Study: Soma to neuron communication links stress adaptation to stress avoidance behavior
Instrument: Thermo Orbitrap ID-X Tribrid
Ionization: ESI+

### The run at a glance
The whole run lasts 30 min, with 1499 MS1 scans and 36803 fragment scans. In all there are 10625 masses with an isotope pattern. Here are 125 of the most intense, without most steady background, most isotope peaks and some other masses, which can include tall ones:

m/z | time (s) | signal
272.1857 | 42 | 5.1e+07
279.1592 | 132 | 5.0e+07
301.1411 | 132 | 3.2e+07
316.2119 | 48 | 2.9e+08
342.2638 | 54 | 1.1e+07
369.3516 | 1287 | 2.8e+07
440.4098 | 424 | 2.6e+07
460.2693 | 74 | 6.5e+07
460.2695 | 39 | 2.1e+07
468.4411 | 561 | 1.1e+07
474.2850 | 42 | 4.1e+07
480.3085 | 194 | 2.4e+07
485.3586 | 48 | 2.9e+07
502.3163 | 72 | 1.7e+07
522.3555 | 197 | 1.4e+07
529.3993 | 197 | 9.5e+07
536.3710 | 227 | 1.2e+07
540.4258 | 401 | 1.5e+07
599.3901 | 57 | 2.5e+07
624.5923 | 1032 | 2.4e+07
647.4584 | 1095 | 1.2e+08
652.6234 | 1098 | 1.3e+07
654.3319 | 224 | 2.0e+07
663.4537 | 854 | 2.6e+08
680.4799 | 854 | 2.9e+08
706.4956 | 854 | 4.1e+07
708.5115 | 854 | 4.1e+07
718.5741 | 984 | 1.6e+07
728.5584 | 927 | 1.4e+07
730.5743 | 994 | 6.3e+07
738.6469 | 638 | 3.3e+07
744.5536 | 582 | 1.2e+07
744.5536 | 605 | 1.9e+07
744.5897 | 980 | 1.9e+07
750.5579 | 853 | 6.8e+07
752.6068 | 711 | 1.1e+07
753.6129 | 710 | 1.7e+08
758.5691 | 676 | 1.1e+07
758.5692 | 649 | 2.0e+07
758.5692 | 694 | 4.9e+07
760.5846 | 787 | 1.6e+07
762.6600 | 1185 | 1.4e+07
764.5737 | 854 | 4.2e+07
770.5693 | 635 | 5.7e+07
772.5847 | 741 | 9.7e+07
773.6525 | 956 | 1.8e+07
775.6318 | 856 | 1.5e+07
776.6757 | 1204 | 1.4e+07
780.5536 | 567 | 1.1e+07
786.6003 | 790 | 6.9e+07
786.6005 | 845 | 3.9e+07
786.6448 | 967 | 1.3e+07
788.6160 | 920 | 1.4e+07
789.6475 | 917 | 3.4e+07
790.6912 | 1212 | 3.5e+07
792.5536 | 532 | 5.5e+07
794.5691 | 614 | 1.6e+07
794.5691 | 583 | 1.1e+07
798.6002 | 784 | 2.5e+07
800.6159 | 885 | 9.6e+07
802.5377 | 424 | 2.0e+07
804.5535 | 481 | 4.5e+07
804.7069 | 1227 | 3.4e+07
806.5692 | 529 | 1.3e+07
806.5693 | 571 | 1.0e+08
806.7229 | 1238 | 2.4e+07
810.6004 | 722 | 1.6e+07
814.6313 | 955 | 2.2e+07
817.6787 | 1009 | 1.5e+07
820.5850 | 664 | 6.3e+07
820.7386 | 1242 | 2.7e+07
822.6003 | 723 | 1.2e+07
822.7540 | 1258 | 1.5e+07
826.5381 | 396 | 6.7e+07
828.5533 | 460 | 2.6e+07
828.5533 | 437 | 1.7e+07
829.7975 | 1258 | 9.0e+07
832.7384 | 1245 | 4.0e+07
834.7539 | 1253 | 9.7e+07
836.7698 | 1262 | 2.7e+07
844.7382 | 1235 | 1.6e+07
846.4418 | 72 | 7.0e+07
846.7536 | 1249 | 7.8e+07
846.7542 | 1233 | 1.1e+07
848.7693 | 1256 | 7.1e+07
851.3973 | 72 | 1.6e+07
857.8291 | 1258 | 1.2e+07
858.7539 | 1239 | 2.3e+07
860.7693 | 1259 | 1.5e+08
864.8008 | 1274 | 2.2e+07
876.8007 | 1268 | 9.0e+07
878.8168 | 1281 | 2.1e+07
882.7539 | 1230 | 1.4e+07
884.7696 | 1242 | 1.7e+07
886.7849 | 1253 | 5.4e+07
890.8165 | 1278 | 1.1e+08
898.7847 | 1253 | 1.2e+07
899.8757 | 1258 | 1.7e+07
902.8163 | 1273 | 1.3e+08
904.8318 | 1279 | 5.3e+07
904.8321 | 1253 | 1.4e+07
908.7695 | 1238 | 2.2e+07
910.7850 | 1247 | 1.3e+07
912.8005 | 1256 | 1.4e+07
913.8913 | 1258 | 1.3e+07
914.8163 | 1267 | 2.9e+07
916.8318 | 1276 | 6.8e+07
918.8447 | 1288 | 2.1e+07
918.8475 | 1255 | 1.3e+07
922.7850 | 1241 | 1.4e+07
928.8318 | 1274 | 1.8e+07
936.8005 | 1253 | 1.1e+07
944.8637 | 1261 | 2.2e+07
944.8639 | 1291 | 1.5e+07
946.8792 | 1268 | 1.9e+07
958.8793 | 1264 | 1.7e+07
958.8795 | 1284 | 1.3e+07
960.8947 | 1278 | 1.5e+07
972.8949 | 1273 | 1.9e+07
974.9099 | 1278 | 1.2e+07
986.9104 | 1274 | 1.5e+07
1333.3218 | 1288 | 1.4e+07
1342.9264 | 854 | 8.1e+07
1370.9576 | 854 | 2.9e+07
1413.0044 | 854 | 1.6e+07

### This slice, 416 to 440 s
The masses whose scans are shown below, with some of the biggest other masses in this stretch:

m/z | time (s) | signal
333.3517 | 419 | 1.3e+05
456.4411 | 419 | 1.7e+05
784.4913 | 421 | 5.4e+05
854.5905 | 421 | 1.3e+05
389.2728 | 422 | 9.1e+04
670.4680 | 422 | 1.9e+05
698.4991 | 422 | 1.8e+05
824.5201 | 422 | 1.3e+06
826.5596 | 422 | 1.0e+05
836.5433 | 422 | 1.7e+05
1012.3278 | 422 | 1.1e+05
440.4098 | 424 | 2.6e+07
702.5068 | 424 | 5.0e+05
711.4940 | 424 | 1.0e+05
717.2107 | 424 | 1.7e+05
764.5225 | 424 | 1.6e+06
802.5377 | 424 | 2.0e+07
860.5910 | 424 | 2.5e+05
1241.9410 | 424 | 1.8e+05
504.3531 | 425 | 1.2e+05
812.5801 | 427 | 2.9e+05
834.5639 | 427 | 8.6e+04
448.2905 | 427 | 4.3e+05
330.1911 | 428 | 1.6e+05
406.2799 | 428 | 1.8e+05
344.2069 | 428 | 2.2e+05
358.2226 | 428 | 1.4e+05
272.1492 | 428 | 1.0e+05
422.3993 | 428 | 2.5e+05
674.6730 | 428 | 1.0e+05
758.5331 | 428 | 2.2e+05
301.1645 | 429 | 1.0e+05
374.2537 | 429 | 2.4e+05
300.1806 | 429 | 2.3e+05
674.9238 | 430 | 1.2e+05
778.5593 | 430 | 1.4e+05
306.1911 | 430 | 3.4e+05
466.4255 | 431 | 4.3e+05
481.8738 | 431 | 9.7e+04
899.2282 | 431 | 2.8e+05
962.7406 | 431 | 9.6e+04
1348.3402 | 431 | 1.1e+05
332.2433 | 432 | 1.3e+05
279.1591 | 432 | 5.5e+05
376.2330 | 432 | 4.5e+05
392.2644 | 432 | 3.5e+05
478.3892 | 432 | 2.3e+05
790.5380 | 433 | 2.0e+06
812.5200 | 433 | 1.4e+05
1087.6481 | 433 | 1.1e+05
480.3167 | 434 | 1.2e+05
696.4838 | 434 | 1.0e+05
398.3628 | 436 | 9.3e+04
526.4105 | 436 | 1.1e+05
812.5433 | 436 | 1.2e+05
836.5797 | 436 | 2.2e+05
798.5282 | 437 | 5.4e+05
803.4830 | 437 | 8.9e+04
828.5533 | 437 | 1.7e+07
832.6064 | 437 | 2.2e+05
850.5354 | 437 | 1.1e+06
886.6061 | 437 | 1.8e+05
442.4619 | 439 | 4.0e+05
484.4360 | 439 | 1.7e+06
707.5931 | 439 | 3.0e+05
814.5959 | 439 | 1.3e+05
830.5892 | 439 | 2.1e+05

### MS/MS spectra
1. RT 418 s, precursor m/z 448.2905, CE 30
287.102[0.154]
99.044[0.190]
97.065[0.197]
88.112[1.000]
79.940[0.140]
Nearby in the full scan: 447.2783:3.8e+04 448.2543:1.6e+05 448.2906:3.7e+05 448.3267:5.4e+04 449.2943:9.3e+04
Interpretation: Formula candidates: C22H42NO8+, score 0.79. Assuming C22H42NO8+: fragments: 99.044 C5H7O2+, 97.065 C6H9O+. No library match.

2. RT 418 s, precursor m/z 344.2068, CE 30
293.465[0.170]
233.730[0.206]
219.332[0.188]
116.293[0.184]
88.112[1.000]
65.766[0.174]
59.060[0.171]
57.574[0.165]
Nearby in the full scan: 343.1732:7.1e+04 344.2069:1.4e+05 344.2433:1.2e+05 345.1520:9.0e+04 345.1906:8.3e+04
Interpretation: Tentative composition C17H30NO6+. Another ion of the same compound would help confirm this. Some main peaks are unassigned, so the spectrum may be mixed. The spectrum may be mixed.

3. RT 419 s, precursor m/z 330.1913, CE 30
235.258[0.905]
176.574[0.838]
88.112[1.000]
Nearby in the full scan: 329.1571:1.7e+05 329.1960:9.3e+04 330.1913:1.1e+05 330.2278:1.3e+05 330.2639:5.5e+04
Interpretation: Tentative composition C16H28NO6+. A better scan would help confirm this. Some main peaks are unassigned, so the spectrum may be mixed. The spectrum may be mixed.

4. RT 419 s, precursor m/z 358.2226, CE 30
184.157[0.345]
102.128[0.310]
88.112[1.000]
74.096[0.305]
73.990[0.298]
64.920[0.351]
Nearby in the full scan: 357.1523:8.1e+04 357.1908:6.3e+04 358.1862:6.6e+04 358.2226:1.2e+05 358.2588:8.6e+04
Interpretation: Tentative composition C18H32NO6+. A better scan would help confirm this. The spectrum may be mixed.
Peak assignments: 74.096 C4H12N+ | 88.112 C5H14N+ | 102.128 C6H16N+

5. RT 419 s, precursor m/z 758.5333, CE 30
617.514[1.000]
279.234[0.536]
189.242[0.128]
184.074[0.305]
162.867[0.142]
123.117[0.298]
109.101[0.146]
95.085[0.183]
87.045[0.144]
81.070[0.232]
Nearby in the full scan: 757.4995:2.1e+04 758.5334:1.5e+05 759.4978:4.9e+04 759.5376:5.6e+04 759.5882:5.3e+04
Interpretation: The ion is C41H77NO9P+. Likely class: Glycerophospholipids.
Peak assignments: 81.070 C6H9+ | 95.085 C7H11+ | 109.101 C8H13+ | 123.117 C9H15+ | 184.074 C5H15NO4P+ | 617.514 C39H69O5+

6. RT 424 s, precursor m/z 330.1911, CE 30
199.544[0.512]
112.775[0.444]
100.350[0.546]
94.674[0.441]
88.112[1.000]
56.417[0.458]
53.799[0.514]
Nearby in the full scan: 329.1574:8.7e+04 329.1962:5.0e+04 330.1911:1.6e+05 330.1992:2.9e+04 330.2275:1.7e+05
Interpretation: Tentative composition C16H28NO6+. A better scan would help confirm this. Some main peaks are unassigned, so the spectrum may be mixed. The spectrum may be mixed.

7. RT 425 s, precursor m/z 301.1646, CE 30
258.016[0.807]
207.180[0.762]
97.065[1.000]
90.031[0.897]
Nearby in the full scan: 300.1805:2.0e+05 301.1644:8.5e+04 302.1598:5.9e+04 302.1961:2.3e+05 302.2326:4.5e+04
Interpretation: The ion is C15H25O6+. Another ion of the same compound would help confirm this.
Peak assignments: 97.065 C6H9O+

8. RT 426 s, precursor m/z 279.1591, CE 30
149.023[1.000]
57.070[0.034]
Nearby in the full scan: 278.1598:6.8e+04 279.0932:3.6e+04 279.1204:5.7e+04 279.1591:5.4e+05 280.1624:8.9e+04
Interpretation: Ion C16H23O4+, likely [M+H]+ of C16H22O4; structure open. Likely class: Benzene and substituted derivatives.
Peak assignments: 149.023 C8H5O3+

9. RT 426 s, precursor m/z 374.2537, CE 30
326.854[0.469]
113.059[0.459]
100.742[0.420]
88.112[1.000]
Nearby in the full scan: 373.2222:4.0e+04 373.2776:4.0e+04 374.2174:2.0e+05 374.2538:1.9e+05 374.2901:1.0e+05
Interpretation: Tentative composition C19H36NO6+. The spectrum may be mixed.
Peak assignments: 88.112 C5H14N+ | 113.059 C6H9O2+

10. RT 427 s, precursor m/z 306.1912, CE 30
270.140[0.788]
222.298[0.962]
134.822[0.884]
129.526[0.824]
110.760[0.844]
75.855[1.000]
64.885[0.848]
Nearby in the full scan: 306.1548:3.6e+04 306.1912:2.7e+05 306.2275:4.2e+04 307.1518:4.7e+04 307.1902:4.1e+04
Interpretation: Tentative composition C14H28NO6+. A better scan would help confirm this. Some main peaks are unassigned, so the spectrum may be mixed.

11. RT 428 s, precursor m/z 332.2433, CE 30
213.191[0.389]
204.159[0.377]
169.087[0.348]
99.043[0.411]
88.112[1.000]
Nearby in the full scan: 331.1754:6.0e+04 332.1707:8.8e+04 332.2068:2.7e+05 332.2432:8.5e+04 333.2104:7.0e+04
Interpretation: Tentative composition C17H34NO5+. A better scan would help confirm this. The spectrum may be mixed.
Peak assignments: 88.112 C5H14N+ | 99.043 C5H7O2+ | 204.159 C10H22NO3+

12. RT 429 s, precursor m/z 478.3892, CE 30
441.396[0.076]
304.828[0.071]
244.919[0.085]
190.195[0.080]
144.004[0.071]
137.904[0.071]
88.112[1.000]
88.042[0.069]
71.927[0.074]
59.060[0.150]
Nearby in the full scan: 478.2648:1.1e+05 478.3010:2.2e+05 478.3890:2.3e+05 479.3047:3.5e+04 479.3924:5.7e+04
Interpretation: Tentative composition C29H52NO4+. A better scan would help confirm this. The spectrum may be mixed.
Peak assignments: 88.112 C5H14N+

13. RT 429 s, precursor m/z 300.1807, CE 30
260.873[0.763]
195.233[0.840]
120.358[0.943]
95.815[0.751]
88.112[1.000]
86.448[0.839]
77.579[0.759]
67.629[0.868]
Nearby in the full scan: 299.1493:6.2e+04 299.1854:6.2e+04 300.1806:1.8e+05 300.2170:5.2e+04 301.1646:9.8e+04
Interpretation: Tentative composition C15H26NO5+. A better scan would help confirm this. Some main peaks are unassigned, so the spectrum may be mixed.

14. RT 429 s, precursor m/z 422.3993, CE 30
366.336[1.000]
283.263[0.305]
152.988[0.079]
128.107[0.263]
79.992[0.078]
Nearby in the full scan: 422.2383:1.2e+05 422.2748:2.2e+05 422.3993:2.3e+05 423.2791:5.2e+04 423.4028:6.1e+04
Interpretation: Tentative composition C27H52NO2+. A better scan would help confirm this. The spectrum may be mixed.
Peak assignments: 128.107 C7H14NO+ | 283.263 C18H35O2+ | 366.336 C23H44NO2+

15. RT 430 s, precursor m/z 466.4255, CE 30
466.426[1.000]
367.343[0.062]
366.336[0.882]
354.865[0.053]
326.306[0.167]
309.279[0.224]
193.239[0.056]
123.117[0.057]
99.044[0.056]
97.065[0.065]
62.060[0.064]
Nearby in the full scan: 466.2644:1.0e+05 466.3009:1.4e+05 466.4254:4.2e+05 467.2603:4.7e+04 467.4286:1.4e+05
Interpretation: Tentative composition C29H56NO3+.
Peak assignments: 62.060 C2H8NO+ | 97.065 C6H9O+ | 99.044 C5H7O2+ | 123.117 C9H15+ | 309.279 C20H37O2+ | 326.306 C20H40NO2+ | 366.336 C23H44NO2+ | 466.426 precursor

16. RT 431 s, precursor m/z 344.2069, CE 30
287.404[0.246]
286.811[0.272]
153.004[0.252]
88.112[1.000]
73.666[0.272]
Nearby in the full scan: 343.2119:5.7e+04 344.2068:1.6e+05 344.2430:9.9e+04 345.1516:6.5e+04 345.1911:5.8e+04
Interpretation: Tentative composition C17H30NO6+. Another ion of the same compound would help confirm this. Some main peaks are unassigned, so the spectrum may be mixed. The spectrum may be mixed.

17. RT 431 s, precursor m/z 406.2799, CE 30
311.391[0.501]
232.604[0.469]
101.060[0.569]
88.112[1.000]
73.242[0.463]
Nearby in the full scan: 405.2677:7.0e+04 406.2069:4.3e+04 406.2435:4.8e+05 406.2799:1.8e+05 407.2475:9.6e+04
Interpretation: Tentative composition C20H40NO7+. Another ion of the same compound would help confirm this. The spectrum may be mixed.
Peak assignments: 88.112 C5H14N+ | 101.060 C5H9O2+

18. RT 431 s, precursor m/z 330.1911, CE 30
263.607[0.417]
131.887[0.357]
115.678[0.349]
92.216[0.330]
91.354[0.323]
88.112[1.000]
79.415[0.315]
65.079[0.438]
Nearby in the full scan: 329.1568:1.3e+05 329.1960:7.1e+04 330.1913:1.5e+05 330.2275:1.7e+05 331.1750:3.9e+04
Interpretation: Tentative composition C16H28NO6+. Some main peaks are unassigned, so the spectrum may be mixed. The spectrum may be mixed.

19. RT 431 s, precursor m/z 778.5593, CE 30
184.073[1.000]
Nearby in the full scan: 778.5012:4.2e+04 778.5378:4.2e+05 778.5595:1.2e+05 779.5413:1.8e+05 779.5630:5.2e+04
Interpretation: A weak lead: PC 33:1;O2, C41H80NO10P, [M+H]+. The spectrum may be mixed.
Peak assignments: 184.073 C5H15NO4P+

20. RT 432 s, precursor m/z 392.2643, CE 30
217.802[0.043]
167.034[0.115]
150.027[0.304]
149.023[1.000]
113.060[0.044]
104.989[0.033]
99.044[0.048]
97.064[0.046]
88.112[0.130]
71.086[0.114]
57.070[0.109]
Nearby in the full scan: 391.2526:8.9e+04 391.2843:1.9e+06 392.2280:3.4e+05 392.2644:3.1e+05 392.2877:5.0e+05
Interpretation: Tentative composition C19H38NO7+. Another ion of the same compound would help confirm this. The spectrum may be mixed.
Peak assignments: 57.070 C4H9+ | 71.086 C5H11+ | 88.112 C5H14N+ | 97.064 C6H9O+ | 99.044 C5H7O2+ | 113.060 C6H9O2+ | 149.023 C8H5O3+ | 167.034 C8H7O4+

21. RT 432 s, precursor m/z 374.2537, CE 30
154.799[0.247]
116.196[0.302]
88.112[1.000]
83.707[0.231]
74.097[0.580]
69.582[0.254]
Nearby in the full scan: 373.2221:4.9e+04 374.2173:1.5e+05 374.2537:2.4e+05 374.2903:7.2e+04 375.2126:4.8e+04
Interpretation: Tentative composition C19H36NO6+. The spectrum may be mixed.
Peak assignments: 74.097 C4H12N+ | 88.112 C5H14N+

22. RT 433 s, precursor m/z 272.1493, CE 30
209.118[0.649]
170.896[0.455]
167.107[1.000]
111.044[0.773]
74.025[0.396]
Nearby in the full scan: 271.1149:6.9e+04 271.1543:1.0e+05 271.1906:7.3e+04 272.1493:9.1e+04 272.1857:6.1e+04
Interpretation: Tentative composition C13H22NO5+. The spectrum may be mixed.
Peak assignments: 111.044 C6H7O2+ | 167.107 C10H15O2+

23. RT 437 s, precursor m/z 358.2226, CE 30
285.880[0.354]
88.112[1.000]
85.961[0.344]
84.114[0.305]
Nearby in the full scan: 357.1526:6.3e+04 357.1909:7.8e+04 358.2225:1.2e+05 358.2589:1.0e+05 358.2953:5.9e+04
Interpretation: Tentative composition C18H32NO6+. Another ion of the same compound would help confirm this. Some main peaks are unassigned, so the spectrum may be mixed. The spectrum may be mixed.

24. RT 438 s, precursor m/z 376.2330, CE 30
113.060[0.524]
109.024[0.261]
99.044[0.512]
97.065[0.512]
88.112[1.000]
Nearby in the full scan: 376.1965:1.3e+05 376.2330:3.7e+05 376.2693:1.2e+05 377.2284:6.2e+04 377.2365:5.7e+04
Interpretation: Tentative composition C18H34NO7+. A better scan would help confirm this.
Peak assignments: 88.112 C5H14N+ | 97.065 C6H9O+ | 99.044 C5H7O2+ | 113.060 C6H9O2+

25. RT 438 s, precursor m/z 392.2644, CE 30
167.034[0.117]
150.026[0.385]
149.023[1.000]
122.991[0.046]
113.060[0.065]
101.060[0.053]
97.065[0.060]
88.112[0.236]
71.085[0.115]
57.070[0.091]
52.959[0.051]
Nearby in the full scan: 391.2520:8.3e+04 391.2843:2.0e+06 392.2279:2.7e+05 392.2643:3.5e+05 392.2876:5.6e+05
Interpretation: Tentative composition C19H38NO7+. Another ion of the same compound would help confirm this. The spectrum may be mixed.
Peak assignments: 57.070 C4H9+ | 71.085 C5H11+ | 88.112 C5H14N+ | 97.065 C6H9O+ | 101.060 C5H9O2+ | 113.060 C6H9O2+ | 149.023 C8H5O3+ | 167.034 C8H7O4+

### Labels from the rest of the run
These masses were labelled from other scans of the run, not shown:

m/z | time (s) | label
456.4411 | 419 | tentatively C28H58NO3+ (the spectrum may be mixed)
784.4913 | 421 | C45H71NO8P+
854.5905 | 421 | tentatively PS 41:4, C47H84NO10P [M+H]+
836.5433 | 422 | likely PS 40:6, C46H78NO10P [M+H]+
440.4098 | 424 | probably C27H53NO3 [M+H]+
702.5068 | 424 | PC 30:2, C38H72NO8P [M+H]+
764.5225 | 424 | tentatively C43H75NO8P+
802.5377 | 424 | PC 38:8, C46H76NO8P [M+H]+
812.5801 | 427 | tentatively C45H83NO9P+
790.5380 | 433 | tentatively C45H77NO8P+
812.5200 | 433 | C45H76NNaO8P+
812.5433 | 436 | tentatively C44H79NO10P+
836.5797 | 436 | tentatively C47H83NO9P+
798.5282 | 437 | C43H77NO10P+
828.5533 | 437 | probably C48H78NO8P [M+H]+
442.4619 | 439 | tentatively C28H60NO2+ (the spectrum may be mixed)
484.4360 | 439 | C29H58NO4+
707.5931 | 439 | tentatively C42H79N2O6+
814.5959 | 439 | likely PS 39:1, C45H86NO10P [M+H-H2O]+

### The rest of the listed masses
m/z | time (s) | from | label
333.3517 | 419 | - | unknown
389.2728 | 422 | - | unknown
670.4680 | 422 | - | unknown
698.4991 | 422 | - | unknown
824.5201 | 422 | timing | probably [M+Na]+ of the molecule that gives 802.5377 (PC 38:8)
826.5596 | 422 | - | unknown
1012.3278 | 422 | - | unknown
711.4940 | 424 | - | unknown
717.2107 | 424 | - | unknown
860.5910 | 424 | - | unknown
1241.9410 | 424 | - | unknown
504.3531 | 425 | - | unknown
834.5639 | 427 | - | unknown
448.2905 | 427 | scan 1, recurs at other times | unknown (perhaps background, or a peak's tail)
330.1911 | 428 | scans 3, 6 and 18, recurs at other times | tentatively C16H28NO6+ (the spectrum may be mixed) (perhaps background, or a peak's tail)
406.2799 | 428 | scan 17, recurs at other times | tentatively C20H40NO7+ (the spectrum may be mixed) (perhaps background, or a peak's tail)
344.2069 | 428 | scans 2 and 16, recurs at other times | tentatively C17H30NO6+ (the spectrum may be mixed) (perhaps background, or a peak's tail)
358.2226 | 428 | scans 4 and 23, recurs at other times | tentatively C18H32NO6+ (the spectrum may be mixed) (perhaps background, or a peak's tail)
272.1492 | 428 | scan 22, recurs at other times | tentatively C13H22NO5+ (the spectrum may be mixed) (perhaps background, or a peak's tail)
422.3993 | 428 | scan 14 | tentatively C27H52NO2+ (the spectrum may be mixed)
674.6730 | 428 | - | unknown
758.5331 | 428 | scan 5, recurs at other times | C41H77NO9P+ (perhaps background, or a peak's tail)
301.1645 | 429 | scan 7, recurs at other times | probably C15H25O6+ (perhaps background, or a peak's tail)
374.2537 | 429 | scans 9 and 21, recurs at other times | tentatively C19H36NO6+ (the spectrum may be mixed) (perhaps background, or a peak's tail)
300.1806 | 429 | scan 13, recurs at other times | tentatively C15H26NO5+ (the spectrum may be mixed) (perhaps background, or a peak's tail)
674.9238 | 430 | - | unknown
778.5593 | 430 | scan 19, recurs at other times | tentatively PC 33:1;O2, C41H80NO10P [M+H]+ (the spectrum may be mixed) (perhaps background, or a peak's tail)
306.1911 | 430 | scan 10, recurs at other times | tentatively C14H28NO6+ (the spectrum may be mixed) (perhaps background, or a peak's tail)
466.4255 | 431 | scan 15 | tentatively C29H56NO3+
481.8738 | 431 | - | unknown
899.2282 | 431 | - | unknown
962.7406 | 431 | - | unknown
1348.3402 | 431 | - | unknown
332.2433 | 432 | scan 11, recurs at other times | tentatively C17H34NO5+ (the spectrum may be mixed) (perhaps background, or a peak's tail)
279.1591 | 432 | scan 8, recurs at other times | probably C16H22O4 [M+H]+ (perhaps background, or a peak's tail)
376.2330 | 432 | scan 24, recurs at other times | tentatively C18H34NO7+ (perhaps background, or a peak's tail)
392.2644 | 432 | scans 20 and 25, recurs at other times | tentatively C19H38NO7+ (the spectrum may be mixed) (perhaps background, or a peak's tail)
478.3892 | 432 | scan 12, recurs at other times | tentatively C29H52NO4+ (the spectrum may be mixed) (perhaps background, or a peak's tail)
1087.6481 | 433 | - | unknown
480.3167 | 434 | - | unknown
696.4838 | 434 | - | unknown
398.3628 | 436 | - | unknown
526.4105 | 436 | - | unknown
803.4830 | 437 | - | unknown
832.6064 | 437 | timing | probably [M+H]+ of the molecule that gives 814.5959 (likely PS 39:1)
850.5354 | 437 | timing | probably [M+Na]+ of the molecule that gives 828.5533 (C48H78NO8P)
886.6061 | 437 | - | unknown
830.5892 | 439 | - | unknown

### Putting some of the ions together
- At 424 s, 2 masses probably come from one molecule, PC 38:8 (C46H76NO8P): 802.5377 [M+H]+ and 824.5201 [M+Na]+.
- At 437 s, 2 masses probably come from one molecule, C48H78NO8P: 828.5533 [M+H]+ and 850.5354 [M+Na]+.
- At 439 s, 2 masses probably come from one molecule, likely PS 39:1 (C45H86NO10P): 814.5959 [M+H-H2O]+ and 832.6064 [M+H]+.